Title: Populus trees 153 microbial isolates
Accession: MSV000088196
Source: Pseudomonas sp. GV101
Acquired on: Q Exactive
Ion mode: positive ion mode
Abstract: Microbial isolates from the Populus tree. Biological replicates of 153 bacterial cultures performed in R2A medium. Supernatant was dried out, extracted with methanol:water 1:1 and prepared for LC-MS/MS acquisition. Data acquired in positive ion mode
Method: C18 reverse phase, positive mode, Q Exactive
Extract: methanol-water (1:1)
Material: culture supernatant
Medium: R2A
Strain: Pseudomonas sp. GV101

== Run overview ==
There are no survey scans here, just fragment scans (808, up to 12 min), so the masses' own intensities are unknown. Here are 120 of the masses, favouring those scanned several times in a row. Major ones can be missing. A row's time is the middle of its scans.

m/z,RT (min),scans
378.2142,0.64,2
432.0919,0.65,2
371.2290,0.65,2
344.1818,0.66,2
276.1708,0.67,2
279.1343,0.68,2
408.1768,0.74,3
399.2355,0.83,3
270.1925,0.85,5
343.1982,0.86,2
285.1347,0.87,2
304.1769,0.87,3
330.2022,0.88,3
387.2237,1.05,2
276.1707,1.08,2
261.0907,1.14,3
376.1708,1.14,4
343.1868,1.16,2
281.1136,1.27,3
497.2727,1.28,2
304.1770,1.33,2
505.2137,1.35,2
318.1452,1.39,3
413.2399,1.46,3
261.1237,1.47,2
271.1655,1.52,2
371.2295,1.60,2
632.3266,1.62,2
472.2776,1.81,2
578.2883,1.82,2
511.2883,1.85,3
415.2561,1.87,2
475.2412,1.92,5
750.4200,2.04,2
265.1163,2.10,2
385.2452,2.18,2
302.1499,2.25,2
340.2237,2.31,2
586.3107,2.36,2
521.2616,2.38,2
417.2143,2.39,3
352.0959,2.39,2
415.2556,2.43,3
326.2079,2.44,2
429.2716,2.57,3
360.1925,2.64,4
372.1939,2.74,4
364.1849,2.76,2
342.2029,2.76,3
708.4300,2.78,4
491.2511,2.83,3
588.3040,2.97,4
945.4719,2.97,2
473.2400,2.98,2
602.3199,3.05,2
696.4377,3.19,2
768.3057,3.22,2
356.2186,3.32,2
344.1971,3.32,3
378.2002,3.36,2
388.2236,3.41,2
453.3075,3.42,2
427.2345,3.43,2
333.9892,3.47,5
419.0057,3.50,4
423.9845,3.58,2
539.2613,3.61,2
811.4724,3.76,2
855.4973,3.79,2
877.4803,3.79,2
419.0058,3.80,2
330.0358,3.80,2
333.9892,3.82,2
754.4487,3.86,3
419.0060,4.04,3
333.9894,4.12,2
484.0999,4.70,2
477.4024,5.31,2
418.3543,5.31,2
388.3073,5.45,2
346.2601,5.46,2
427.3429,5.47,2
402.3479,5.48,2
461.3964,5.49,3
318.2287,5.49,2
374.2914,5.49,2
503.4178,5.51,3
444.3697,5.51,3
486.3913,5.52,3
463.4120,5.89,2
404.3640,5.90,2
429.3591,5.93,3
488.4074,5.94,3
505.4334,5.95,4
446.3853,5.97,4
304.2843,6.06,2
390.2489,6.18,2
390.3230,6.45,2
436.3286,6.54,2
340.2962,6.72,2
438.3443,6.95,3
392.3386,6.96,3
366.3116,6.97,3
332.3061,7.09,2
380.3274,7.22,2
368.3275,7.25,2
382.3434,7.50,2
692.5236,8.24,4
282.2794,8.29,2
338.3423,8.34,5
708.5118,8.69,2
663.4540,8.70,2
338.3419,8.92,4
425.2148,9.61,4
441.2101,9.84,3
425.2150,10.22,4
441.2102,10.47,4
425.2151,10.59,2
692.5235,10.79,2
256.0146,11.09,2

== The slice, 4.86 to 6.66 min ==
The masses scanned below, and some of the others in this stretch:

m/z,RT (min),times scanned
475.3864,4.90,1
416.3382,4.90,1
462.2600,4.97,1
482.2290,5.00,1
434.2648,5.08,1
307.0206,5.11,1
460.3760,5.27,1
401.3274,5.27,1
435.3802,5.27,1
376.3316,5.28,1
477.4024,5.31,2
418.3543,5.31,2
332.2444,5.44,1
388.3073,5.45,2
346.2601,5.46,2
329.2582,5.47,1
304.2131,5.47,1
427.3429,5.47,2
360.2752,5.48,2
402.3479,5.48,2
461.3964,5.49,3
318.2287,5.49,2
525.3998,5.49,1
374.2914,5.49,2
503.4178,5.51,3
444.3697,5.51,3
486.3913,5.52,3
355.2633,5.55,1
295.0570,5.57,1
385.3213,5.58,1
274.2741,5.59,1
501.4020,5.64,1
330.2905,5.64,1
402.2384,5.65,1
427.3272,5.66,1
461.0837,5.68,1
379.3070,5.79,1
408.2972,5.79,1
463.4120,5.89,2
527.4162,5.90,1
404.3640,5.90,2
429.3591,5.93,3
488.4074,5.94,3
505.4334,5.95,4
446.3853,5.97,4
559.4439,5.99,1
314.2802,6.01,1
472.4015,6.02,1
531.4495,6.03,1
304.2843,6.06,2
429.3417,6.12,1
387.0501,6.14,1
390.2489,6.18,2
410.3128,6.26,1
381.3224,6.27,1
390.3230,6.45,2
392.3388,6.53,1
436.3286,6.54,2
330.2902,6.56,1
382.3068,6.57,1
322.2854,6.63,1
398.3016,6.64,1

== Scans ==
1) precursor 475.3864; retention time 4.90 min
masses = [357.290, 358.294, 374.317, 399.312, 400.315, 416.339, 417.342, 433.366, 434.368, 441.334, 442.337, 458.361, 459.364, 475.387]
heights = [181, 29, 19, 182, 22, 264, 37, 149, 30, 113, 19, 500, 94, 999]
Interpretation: Formula candidates: C24H51N4O5+ 0.16; C27H52N2NaO3+ 0.15. Mass differences fit NH3 to 458.361.

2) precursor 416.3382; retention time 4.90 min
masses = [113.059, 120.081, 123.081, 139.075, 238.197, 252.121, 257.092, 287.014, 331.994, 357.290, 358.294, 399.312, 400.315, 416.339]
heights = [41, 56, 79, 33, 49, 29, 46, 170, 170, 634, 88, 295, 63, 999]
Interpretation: Mass differences fit NH3 to 399.312. Fragments with one fitting formula: 123.081 C8H11O+, 120.081 C8H10N+, 113.059 C6H9O2+.

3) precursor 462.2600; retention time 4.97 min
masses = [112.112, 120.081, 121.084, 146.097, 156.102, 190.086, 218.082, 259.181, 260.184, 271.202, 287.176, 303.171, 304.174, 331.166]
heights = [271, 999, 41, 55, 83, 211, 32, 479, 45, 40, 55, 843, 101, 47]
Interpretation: C24H36N3O6+; most likely C24H35N3O6 as [M+H]+. No structure assigned. Confidence 0.87. Class: Carboxylic acids and derivatives.
Peak assignments: 112.112 C7H14N+ | 120.081 C8H10N+ | 146.097 C10H12N+ | 156.102 C8H14NO2+ | 190.086 C11H12NO2+ | 259.181 C16H23N2O+ | 271.202 C14H27N2O3+ | 287.176 C17H23N2O2+ | 303.171 C17H23N2O3+ | 331.166 C18H23N2O4+

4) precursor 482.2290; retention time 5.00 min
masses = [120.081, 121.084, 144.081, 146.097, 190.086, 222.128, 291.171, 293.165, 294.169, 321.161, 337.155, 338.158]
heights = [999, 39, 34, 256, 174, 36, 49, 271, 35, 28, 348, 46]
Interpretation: C26H32N3O6+; most likely C26H31N3O6 as [M+H]+. No structure assigned. Confidence 0.87.
Peak assignments: 120.081 C8H10N+ | 146.097 C10H12N+ | 190.086 C11H12NO2+ | 291.171 C16H23N2O3+ | 293.165 C19H21N2O+ | 337.155 C20H21N2O3+

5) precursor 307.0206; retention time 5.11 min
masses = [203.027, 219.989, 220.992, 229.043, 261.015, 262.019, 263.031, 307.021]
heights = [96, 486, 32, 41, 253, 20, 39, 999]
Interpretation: [M+H]+ of C13H10N2O3S2; best candidate, uncertain: O=C(O)C1CSC(c2csc(-c3ccccc3O)n2)=N1. Confidence 0.54. Class: Carboxylic acids and derivatives.
Peak assignments: 203.027 C10H7N2OS+ | 219.989 C10H6NOS2+ | 229.043 C12H9N2OS+ | 261.015 C12H9N2OS2+ | 263.031 C12H11N2OS2+ | 307.021 C13H11N2O3S2+ (precursor)
Ranked candidates for C13H10N2O3S2 [M+H]+: O=C(O)C1CSC(c2csc(-c3ccccc3O)n2)=N1, p=0.54 | C=COc1ccc2nc(C3=NC(C(=O)O)CS3)sc2c1, p=0.06 | O=C(O)C1CSC(C=Cc2nc3ccc(O)cc3s2)=N1, p=0.03 | something else, p=0.37

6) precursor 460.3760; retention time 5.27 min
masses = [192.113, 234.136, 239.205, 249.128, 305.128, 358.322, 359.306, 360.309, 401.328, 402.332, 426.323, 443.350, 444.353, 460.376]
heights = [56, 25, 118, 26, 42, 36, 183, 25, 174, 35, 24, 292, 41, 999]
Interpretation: Formula candidates: C24H50N3O5+ 0.31. Mass differences fit NH3 to 443.350.

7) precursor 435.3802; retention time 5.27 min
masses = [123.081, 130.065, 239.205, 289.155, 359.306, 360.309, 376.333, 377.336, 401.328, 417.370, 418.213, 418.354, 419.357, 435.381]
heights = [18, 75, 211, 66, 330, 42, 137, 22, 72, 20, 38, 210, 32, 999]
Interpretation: Mass differences fit NH3 to 418.354. Fragments with one fitting formula: 130.065 C9H8N+, 123.081 C8H11O+. Often a marker: 130.065 (indole methylene); isomers are possible.

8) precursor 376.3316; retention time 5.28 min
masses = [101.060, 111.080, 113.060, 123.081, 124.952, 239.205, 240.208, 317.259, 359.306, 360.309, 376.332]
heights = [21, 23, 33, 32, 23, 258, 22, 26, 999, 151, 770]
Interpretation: Formula candidates: C23H42N3O+ 0.87. The first would be C23H41N3O as [M+H]+. Mass differences fit NH3 to 359.306.

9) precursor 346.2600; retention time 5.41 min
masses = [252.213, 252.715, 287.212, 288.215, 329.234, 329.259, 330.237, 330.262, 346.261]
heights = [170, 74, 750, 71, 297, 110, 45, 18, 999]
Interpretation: Mass differences fit NH3 to 329.234.

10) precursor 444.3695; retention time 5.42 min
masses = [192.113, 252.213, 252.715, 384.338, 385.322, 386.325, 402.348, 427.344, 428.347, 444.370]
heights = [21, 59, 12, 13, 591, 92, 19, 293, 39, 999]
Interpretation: Mass differences fit NH3 to 427.344.

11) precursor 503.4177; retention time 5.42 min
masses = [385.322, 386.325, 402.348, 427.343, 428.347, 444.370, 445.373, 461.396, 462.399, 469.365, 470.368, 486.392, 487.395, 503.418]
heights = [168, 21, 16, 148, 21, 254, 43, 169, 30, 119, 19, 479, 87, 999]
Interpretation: Formula candidates: C26H55N4O5+ 0.89. The first would be C26H54N4O5 as [M+H]+. Assuming C26H55N4O5+: fragments: 486.392 C26H52N3O5+, 461.396 C25H53N2O5+, 444.370 C25H50NO5+, 385.322 C25H41N2O+. Mass differences fit NH3 to 486.392.

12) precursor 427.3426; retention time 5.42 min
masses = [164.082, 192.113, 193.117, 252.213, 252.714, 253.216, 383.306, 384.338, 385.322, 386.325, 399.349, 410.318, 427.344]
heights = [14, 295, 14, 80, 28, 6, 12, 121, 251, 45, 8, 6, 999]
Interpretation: Formula candidates: C26H43N4O+ 0.86. The first would be C26H42N4O as [M+H]+. Assuming C26H43N4O+: peaks explained: 385.322 C25H41N2O+, 384.338 C25H42N3+, 383.306 C25H39N2O+, 192.113 C10H14N3O+, 164.082 C8H10N3O+. Mass differences fit HNCO to 384.338.

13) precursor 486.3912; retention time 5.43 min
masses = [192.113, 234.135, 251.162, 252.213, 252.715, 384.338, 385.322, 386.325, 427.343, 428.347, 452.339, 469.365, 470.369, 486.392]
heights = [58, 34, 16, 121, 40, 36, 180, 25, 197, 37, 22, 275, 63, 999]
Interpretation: Formula candidates: C26H52N3O5+ 0.87. The first would be C26H51N3O5 as [M+H]+. Assuming C26H52N3O5+: assigned ions: 469.365 C26H49N2O5+, 427.343 C25H47O5+, 385.322 C25H41N2O+, 384.338 C25H42N3+, 192.113 C10H14N3O+. Mass differences fit NH3 to 469.365.

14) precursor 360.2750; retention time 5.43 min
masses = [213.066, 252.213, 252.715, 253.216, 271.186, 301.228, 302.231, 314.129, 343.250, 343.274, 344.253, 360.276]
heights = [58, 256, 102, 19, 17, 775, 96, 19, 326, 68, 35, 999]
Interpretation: Ion formula probably C19H38NO5+. Another ion of the same compound would help confirm this.

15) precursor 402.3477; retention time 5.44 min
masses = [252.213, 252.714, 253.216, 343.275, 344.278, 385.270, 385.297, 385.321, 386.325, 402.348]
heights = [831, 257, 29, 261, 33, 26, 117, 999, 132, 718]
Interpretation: Ion formula probably C25H44N3O+.

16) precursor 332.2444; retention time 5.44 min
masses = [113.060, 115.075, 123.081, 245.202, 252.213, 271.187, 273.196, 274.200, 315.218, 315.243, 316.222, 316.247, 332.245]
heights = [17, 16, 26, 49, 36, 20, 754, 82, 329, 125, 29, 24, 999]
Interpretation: Ion formula probably C18H30N5O+. Confidence 0.51.
Peak assignments: 245.202 C16H25N2+ | 273.196 C17H25N2O+ | 315.218 C18H27N4O+ | 332.245 C18H30N5O+ (precursor)

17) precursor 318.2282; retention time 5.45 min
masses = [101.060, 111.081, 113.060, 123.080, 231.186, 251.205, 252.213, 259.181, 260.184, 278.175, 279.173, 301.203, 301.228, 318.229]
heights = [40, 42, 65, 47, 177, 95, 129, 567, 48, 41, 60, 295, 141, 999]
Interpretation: Ion formula probably C16H32NO5+. This scan alone may not settle the call.

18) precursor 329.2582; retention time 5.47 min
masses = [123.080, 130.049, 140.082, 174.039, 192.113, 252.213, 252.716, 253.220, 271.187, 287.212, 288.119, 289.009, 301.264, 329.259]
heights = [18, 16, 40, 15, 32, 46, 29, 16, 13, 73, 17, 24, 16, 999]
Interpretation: Mass differences fit CO to 301.264, C3H6 to 287.212. Fragments with one fitting formula: 123.080 C8H11O+.

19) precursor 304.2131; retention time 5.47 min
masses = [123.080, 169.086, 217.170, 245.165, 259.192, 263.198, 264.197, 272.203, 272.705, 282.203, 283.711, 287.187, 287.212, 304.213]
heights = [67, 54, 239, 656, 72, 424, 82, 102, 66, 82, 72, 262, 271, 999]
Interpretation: Mass differences fit NH3 to 287.187, CH3NO to 259.192.

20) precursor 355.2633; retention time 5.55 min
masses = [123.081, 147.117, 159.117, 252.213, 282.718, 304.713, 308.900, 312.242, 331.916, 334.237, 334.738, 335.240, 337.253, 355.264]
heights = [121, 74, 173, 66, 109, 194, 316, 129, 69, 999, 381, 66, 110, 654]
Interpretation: Ion formula probably C24H35O2+. Some main peaks are unassigned, so the spectrum may be mixed.

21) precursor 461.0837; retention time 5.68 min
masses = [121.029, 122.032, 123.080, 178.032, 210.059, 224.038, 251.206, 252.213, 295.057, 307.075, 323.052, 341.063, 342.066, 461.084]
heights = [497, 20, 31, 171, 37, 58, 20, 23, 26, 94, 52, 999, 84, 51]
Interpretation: Formula candidates: C21H21N2O6S2+ 0.46.

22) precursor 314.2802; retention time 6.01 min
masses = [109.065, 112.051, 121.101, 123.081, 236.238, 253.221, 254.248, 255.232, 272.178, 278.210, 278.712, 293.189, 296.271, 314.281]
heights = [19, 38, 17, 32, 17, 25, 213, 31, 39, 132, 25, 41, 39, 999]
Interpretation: Mass differences fit H2O to 296.271. Fragments with one fitting formula: 121.101 C9H13+, 112.051 C4H6N3O+, 109.065 C7H9O+.

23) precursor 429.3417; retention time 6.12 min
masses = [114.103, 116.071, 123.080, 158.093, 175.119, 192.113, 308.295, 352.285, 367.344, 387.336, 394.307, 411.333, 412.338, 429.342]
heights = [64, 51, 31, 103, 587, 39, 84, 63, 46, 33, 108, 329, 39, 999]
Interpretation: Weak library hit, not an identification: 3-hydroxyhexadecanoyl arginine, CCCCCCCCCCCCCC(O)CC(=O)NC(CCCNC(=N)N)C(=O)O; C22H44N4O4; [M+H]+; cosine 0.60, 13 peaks. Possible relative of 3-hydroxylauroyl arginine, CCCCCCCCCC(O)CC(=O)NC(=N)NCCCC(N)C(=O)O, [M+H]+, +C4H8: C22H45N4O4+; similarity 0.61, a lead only. Fragments with one fitting formula: 158.093 C6H12N3O2+, 123.080 C8H11O+, 116.071 C5H10NO2+, 114.103 C5H12N3+.

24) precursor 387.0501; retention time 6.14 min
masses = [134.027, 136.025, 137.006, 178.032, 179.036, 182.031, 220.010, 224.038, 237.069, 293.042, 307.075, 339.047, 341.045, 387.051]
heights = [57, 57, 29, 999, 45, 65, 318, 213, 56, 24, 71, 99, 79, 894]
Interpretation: Ion formula probably C15H19N2O4S3+. Confidence 0.83.
Peak assignments: 134.027 C4H8NO2S+ | 136.025 C4H10NS2+ | 178.032 C9H8NOS+ | 182.031 C5H12NO2S2+ | 220.010 C7H10NO3S2+ | 224.038 C10H10NO3S+ | 237.069 C11H13N2O2S+ | 307.075 C14H15N2O4S+ | 339.047 C14H15N2O4S2+ | 341.045 C14H17N2O2S3+ | 387.051 C15H19N2O4S3+ (precursor)

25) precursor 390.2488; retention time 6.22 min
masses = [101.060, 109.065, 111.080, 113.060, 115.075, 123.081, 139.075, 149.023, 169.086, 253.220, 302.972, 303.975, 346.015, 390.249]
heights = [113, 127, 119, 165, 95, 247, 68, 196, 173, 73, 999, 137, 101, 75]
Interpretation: Ion formula probably C19H36NO7+. This scan alone may not settle the call.

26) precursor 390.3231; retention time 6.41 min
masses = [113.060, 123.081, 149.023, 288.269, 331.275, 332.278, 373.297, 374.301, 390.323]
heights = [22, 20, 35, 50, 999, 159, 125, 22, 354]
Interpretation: Ion formula probably C22H40N5O+. Confidence 0.79.
Peak assignments: 288.269 C20H34N+ | 331.275 C21H35N2O+ | 373.297 C22H37N4O+ | 390.323 C22H40N5O+ (precursor)

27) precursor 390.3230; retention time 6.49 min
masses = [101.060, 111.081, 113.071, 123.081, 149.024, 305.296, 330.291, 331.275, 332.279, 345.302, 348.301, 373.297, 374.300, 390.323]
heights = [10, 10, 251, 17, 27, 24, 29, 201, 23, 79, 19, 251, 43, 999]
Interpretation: Ion formula probably C22H40N5O+. Confidence 0.77.
Peak assignments: 111.081 C7H11O+ | 113.071 C5H9N2O+ | 123.081 C8H11O+ | 305.296 C20H37N2+ | 330.291 C21H36N3+ | 331.275 C21H35N2O+ | 345.302 C21H37N4+ | 348.301 C21H38N3O+ | 373.297 C22H37N4O+ | 390.323 C22H40N5O+ (precursor)

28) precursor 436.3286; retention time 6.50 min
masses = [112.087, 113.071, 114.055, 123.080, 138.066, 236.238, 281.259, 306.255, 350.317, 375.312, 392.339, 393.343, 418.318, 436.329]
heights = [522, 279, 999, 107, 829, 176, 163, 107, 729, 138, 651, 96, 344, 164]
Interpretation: Ion formula probably C23H42N5O3+. Confidence 0.79.
Peak assignments: 112.087 C5H10N3+ | 113.071 C5H9N2O+ | 114.055 C5H8NO2+ | 123.080 C8H11O+ | 138.066 C6H8N3O+ | 236.238 C16H30N+ | 281.259 C17H33N2O+ | 306.255 C18H32N3O+ | 350.317 C21H40N3O+ | 375.312 C22H39N4O+ | 392.339 C22H42N5O+ | 418.318 C23H40N5O2+ | 436.329 C23H42N5O3+ (precursor)
Ranked candidates for C23H41N5O3 [M+H]+: NC(N)=NCC(=CC(=O)O)C(CCCCCCCCCCCCCO)NC1=NC=CC1, p=0.23 | something else, p=0.77

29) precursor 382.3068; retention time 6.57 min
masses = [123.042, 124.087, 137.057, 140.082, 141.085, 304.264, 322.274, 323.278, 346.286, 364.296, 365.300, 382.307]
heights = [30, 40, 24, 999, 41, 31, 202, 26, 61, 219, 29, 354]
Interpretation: Ion formula C21H40N3O3+; adduct and structure open. Confidence 0.99.
Peak assignments: 140.082 C6H10N3O+ | 322.274 C20H36NO2+ | 346.286 C21H36N3O+ | 364.296 C21H38N3O2+ | 382.307 C21H40N3O3+ (precursor)

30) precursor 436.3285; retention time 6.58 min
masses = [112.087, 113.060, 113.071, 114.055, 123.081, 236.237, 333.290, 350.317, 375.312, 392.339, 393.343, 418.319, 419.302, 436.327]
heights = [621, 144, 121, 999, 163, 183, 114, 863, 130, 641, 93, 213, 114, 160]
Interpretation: Ion formula probably C23H42N5O3+. Confidence 0.79.
Peak assignments: 112.087 C5H10N3+ | 113.060 C6H9O2+ | 113.071 C5H9N2O+ | 114.055 C5H8NO2+ | 123.081 C8H11O+ | 236.237 C16H30N+ | 333.290 C21H37N2O+ | 350.317 C21H40N3O+ | 375.312 C22H39N4O+ | 392.339 C22H42N5O+ | 418.319 C23H40N5O2+ | 419.302 C23H39N4O3+ | 436.327 C23H42N5O3+ (precursor)
Ranked candidates for C23H41N5O3 [M+H]+: NC(N)=NCC(=CC(=O)O)C(CCCCCCCCCCCCCO)NC1=NC=CC1, p=0.23 | something else, p=0.77

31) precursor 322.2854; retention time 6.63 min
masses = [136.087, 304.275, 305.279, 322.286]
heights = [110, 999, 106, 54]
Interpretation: C19H36N3O+; most likely C19H35N3O as [M+H]+. No structure assigned. Confidence 0.80.
Peak assignments: 136.087 C7H10N3+ | 304.275 C19H34N3+ | 322.286 C19H36N3O+ (precursor)

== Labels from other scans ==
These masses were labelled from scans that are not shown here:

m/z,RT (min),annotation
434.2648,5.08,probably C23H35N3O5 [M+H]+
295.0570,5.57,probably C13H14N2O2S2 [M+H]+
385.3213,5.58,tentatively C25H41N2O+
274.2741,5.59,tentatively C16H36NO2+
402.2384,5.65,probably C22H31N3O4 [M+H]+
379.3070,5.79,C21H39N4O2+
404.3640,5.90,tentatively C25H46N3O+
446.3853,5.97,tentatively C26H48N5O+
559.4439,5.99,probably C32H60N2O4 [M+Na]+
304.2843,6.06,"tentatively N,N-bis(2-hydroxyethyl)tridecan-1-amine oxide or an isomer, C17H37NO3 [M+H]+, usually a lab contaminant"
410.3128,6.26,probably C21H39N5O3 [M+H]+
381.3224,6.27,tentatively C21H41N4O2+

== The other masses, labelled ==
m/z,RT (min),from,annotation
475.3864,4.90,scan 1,unassigned
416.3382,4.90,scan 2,unassigned
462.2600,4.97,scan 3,probably C24H35N3O6 [M+H]+
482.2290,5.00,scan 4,probably C26H31N3O6 [M+H]+
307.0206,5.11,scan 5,"tentatively O=C(O)C1CSC(c2csc(-c3ccccc3O)n2)=N1, C13H10N2O3S2 [M+H]+"
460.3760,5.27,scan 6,unassigned
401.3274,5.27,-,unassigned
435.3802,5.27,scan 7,unassigned
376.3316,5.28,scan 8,unassigned
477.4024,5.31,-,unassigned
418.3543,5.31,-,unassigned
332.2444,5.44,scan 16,tentatively C18H30N5O+
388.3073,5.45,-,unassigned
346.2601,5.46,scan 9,unassigned
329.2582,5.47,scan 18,unassigned
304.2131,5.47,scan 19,unassigned
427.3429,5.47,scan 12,unassigned
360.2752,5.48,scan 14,tentatively C19H38NO5+
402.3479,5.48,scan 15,tentatively C25H44N3O+
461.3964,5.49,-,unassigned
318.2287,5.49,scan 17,tentatively C16H32NO5+
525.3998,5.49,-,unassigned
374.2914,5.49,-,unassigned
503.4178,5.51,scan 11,unassigned
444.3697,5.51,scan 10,unassigned
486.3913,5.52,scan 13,unassigned
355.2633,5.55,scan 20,tentatively C24H35O2+ (the spectrum may be mixed)
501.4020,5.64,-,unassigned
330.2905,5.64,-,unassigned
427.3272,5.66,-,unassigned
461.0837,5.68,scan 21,unassigned
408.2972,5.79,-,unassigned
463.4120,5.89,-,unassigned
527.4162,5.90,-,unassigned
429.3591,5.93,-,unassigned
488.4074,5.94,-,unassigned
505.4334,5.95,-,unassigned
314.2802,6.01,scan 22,unassigned
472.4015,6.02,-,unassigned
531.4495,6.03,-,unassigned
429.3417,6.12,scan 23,unassigned
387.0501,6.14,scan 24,tentatively C15H19N2O4S3+
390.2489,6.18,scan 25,tentatively C19H36NO7+
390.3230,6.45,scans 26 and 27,tentatively C22H40N5O+
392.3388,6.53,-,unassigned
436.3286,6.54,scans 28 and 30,tentatively C23H42N5O3+
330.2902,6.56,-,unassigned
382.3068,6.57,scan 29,C21H40N3O3+
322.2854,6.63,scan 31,probably C19H35N3O [M+H]+
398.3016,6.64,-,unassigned